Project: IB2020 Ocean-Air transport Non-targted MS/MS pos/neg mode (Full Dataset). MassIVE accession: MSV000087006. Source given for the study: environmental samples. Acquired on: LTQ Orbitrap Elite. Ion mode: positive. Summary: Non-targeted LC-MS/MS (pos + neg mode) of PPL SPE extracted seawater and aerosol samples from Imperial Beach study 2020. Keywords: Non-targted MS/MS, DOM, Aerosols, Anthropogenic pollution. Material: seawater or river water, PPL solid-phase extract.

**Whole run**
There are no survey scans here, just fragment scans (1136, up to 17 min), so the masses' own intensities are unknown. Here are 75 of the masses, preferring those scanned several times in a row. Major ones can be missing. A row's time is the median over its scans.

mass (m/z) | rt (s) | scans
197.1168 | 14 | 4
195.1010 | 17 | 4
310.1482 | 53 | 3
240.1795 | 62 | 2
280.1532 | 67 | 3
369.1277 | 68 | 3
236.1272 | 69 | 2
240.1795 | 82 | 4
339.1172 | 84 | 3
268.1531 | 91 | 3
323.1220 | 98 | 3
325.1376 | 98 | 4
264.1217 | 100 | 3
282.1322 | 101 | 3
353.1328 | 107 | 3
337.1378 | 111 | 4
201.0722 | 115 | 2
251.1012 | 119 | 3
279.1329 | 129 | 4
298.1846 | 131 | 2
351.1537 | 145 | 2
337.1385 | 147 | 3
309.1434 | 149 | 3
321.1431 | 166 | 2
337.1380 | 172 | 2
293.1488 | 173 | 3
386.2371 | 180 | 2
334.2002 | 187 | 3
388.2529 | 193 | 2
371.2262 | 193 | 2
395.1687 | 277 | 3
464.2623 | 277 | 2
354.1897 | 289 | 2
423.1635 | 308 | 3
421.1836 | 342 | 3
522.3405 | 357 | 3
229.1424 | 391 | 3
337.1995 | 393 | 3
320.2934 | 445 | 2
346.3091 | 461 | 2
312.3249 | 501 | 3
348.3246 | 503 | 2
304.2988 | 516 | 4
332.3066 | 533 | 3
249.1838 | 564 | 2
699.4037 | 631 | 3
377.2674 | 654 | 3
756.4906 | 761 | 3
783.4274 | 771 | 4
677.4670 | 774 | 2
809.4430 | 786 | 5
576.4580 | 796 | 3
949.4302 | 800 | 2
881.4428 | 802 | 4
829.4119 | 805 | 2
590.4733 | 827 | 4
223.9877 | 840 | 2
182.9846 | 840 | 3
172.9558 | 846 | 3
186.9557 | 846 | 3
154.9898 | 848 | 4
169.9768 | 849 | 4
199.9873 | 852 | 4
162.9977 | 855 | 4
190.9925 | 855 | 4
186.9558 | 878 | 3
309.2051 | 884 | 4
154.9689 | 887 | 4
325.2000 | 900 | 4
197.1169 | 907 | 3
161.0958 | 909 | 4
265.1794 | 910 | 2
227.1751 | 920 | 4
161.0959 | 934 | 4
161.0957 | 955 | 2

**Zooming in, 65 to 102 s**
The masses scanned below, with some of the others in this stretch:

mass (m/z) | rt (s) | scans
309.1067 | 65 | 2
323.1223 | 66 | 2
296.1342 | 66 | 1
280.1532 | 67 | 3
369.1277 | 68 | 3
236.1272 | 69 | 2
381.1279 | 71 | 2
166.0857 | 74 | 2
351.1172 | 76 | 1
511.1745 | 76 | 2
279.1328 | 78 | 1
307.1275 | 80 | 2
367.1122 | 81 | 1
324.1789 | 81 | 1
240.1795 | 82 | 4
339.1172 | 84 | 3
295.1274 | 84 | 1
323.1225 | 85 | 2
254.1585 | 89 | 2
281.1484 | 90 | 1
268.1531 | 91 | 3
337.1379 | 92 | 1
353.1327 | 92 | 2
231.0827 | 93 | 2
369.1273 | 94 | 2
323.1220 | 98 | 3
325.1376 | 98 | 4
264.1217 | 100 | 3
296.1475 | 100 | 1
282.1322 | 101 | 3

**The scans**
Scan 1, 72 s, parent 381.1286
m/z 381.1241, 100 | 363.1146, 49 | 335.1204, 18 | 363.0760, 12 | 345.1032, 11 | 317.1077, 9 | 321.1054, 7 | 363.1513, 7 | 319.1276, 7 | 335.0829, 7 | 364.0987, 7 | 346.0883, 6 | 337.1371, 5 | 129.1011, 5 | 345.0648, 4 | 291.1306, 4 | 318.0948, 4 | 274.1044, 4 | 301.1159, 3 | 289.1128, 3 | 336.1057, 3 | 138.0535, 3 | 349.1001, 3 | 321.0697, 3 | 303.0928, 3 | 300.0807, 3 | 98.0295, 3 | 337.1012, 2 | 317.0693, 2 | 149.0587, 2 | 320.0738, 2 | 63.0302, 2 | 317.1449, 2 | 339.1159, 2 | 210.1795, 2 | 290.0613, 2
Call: Reads as metal adduct ion.

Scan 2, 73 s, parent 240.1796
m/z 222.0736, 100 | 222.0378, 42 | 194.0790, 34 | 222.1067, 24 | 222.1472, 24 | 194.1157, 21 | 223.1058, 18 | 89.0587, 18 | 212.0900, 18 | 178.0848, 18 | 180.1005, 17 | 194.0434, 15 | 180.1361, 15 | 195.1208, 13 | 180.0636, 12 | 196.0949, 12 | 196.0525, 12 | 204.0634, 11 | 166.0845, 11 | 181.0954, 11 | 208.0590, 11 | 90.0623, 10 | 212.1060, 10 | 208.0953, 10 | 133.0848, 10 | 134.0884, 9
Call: Composition C10H26NO5+; not identified further. A better scan would help confirm this.

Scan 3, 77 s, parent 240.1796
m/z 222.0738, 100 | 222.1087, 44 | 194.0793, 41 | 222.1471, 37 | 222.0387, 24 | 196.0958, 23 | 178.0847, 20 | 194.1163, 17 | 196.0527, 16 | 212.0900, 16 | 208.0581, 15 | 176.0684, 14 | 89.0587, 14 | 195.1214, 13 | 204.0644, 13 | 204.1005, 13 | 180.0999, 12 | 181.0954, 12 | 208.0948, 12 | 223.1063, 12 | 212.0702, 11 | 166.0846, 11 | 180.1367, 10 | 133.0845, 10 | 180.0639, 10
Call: Composition C10H26NO5+; not identified further. A better scan would help confirm this.

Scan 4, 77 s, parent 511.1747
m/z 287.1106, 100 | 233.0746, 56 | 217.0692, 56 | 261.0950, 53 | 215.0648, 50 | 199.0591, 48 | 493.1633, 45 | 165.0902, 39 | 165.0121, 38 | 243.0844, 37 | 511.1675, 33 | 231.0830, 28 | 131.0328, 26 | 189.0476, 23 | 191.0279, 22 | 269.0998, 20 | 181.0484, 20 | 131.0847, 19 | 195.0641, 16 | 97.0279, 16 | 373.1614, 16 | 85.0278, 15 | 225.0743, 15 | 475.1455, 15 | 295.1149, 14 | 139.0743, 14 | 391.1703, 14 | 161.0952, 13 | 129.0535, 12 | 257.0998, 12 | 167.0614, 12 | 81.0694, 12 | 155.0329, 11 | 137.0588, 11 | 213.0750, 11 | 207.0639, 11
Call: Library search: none. No formula scored well. Neutral losses: H2O to 493.1633. Fragments with one fitting formula: 165.0902 C10H13O2+, 155.0329 C7H7O4+, 139.0743 C8H11O2+, 137.0588 C8H9O2+, 131.0847 C10H11+, 131.0328 C5H7O4+, 129.0535 C6H9O3+, 97.0279 C5H5O2+, 85.0278 C4H5O2+, 81.0694 C6H9+.

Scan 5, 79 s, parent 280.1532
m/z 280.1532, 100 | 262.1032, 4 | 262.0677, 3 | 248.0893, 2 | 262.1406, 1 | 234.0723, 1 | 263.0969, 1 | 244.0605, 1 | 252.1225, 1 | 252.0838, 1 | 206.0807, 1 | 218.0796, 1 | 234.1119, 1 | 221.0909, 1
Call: Composition C15H22NO4+; not identified further. This ion alone may not settle the call.

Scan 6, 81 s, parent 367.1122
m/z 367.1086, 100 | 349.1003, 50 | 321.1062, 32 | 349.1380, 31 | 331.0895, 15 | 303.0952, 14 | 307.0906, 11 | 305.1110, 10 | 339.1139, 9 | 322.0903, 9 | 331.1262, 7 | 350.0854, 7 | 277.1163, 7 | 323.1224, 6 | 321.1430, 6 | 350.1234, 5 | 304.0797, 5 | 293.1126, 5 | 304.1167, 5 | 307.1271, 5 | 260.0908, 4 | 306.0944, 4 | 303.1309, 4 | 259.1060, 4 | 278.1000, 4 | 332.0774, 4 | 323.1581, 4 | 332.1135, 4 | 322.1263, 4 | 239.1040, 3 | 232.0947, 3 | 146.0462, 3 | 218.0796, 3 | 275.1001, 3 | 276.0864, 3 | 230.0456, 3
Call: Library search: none. No formula scored well. Neutral losses: H2O to 349.1003, 2 H2O to 331.0895, CH2O2 to 321.1062, CH2O2 + H2O to 303.0952.

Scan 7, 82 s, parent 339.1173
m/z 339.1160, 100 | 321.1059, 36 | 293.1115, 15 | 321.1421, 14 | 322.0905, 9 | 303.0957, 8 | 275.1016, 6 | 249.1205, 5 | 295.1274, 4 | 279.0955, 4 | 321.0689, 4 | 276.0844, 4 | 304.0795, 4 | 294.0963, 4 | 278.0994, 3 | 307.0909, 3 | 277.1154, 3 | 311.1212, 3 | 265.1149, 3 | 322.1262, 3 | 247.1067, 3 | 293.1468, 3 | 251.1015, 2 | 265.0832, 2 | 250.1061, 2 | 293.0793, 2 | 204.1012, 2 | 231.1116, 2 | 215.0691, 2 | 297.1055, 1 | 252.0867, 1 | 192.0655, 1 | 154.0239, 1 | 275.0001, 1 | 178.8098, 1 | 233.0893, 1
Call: Ion C15H19N2O7+, likely [M+H]+ of C15H18N2O7; structure open. A better scan would help confirm this.
Peaks:
- 204.1012 C12H14NO2+
- 215.0691 C13H11O3+
- 231.1116 C13H15N2O2+
- 247.1067 C13H15N2O3+ (loss of C2H4O4)
- 250.1061 C13H16NO4+ (loss of C2H3NO3)
- 251.1015 C12H15N2O4+ (loss of C3H4O3)
- 275.1016 C14H15N2O4+ (loss of CH2O2 + H2O)
- 276.0844 C14H14NO5+ (loss of CH5NO2)
- 277.1154 C14H17N2O4+ (loss of CH2O3)
- 278.0994 C14H16NO5+ (loss of CH3NO2)
- 279.0955 C13H15N2O5+ (loss of C2H4O2)
- 293.1115 C14H17N2O5+ (loss of CH2O2)
- 295.1274 C14H19N2O5+ (loss of CO2)
- 297.1055 C13H17N2O6+ (loss of C2H2O)
- 303.0957 C15H15N2O5+ (loss of 2 H2O)
- 304.0795 C15H14NO6+ (loss of H2O + NH3)
- 307.0909 C14H15N2O6+ (loss of CH4O)
- 311.1212 C14H19N2O6+ (loss of CO)
- 321.1059 C15H17N2O6+ (loss of H2O)
- 322.0905 C15H16NO7+ (loss of NH3)
- 339.1160 C15H19N2O7+ precursor

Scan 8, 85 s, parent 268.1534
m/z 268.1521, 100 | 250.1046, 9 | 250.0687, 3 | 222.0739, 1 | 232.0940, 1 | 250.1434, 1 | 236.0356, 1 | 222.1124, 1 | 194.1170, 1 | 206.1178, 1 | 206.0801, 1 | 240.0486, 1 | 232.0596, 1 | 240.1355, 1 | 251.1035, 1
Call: Ion formula probably C14H22NO4+. This ion alone may not settle the call.

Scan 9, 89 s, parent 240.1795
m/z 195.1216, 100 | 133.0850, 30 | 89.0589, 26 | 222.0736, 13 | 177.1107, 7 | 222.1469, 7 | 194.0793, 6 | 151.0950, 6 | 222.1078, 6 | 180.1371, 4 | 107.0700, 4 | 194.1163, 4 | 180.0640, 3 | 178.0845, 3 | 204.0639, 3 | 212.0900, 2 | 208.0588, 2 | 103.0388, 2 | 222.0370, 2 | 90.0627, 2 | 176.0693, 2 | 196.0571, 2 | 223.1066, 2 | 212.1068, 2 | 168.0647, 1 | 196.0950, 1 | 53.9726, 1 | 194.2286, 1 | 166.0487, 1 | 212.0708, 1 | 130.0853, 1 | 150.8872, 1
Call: Ion C10H26NO5+, likely [M+NH4]+ of C10H22O5; structure open. Likely class: Organooxygen compounds. A better scan would help confirm this.
Peaks:
- 89.0589 C4H9O2+
- 151.0950 C6H15O4+ (loss of C4H11NO)
- 177.1107 C8H17O4+
- 195.1216 C8H19O5+ (loss of C2H7N)
Possible structures for C10H22O5 [M+NH4]+ (probability):
- 35% 3,6,9,12-Tetraoxatetradecan-1-ol, CCOCCOCCOCCOCCO
- 65% none of these

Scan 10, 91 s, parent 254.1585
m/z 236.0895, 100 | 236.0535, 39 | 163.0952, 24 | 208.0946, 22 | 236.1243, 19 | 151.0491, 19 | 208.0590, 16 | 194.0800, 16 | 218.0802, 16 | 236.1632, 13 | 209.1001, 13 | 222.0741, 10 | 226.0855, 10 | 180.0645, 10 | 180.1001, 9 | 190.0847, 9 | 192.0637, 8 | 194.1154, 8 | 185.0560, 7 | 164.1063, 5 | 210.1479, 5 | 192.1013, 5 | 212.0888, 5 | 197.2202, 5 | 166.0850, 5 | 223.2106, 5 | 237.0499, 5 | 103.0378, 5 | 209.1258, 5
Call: Composition C10H24NO6+; not identified further. A better scan would help confirm this.

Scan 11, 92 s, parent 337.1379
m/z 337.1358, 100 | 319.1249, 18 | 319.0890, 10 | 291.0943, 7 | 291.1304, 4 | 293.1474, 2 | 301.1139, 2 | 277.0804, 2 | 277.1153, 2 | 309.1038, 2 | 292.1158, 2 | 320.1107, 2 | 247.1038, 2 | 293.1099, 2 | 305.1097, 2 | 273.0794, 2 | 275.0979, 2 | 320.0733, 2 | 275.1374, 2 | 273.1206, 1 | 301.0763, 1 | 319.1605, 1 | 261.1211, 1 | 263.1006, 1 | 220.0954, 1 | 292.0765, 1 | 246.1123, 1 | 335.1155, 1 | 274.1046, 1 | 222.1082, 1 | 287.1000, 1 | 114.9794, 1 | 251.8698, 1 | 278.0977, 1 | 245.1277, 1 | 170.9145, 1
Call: Ion formula probably C16H21N2O6+. A better scan would help confirm this.

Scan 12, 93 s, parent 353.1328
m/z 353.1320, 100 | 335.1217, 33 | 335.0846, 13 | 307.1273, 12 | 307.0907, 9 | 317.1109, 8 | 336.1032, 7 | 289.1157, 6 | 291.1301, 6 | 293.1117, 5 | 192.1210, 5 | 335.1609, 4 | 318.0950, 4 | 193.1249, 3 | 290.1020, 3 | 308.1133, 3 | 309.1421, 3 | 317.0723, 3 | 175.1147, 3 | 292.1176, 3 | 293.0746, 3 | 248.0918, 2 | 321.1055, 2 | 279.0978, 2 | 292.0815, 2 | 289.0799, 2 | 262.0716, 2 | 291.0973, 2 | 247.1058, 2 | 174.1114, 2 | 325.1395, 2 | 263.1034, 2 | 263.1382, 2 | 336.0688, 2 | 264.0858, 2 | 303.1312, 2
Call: Ion formula probably C16H21N2O7+. A better scan would help confirm this.
Peaks:
- 174.1114 C8H16NO3+
- 247.1058 C13H15N2O3+
- 289.0799 C14H13N2O5+
- 289.1157 C15H17N2O4+ (loss of CH2O2 + H2O)
- 293.0746 C13H13N2O6+ (loss of C3H8O)
- 293.1117 C14H17N2O5+ (loss of C2H4O2)
- 307.0907 C14H15N2O6+ (loss of C2H6O)
- 307.1273 C15H19N2O5+ (loss of CH2O2)
- 309.1421 C15H21N2O5+ (loss of CO2)
- 317.1109 C16H17N2O5+ (loss of 2 H2O)
- 318.0950 C16H16NO6+ (loss of H2O + NH3)
- 321.1055 C15H17N2O6+ (loss of CH4O)
- 335.1217 C16H19N2O6+ (loss of H2O)
- 353.1320 C16H21N2O7+ precursor

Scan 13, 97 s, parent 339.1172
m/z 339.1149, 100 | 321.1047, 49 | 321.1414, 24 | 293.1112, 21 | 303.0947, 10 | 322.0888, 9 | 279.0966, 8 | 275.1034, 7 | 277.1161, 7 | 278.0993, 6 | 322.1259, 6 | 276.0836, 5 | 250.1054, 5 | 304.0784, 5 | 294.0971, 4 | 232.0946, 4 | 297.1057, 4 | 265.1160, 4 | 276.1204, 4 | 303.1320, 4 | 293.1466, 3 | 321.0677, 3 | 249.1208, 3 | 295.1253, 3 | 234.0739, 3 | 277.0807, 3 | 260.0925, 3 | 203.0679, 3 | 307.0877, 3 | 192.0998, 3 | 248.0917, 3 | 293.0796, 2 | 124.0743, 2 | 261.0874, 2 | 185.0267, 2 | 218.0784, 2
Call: Ion C15H19N2O7+, likely [M+H]+ of C15H18N2O7; structure open.

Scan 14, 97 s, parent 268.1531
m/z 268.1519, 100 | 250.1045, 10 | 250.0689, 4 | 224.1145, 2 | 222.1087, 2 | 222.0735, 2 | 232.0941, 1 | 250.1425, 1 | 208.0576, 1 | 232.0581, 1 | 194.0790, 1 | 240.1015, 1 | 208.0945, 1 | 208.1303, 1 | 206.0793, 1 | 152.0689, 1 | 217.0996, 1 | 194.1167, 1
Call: Composition C14H22NO4+; not identified further. This ion alone may not settle the call.

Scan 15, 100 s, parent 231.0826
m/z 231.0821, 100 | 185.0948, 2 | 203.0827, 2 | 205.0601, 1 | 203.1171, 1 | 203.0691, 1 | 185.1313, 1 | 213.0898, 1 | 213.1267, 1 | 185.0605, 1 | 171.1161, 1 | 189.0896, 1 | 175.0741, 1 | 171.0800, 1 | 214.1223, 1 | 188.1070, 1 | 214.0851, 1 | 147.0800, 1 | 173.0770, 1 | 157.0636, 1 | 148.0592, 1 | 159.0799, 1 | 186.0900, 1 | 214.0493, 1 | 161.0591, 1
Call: Ion formula probably C8H16NaO6+. A better scan would help confirm this.

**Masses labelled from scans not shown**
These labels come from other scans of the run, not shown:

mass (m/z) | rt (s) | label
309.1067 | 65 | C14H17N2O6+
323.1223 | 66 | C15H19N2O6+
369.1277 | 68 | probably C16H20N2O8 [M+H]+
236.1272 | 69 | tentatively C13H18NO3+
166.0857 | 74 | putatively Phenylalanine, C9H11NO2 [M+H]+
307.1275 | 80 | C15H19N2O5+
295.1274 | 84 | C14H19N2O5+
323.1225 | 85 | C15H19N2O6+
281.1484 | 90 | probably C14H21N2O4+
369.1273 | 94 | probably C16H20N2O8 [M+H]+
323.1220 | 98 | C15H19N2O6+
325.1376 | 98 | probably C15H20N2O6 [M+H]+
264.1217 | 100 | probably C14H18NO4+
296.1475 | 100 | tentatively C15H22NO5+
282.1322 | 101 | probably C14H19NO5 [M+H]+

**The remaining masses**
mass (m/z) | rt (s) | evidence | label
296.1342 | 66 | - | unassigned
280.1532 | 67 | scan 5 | probably C15H22NO4+
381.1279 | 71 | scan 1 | probably a metal adduct ion
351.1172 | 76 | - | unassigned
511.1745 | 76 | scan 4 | unassigned
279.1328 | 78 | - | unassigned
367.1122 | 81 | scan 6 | unassigned
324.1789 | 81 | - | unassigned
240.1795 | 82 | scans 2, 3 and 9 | probably C10H22O5 [M+NH4]+
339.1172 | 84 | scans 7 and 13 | probably C15H18N2O7 [M+H]+
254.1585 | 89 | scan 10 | probably C10H24NO6+
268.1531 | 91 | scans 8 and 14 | tentatively C14H22NO4+
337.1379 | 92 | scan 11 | tentatively C16H21N2O6+
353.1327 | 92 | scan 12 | tentatively C16H21N2O7+
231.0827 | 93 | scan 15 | tentatively C8H16NaO6+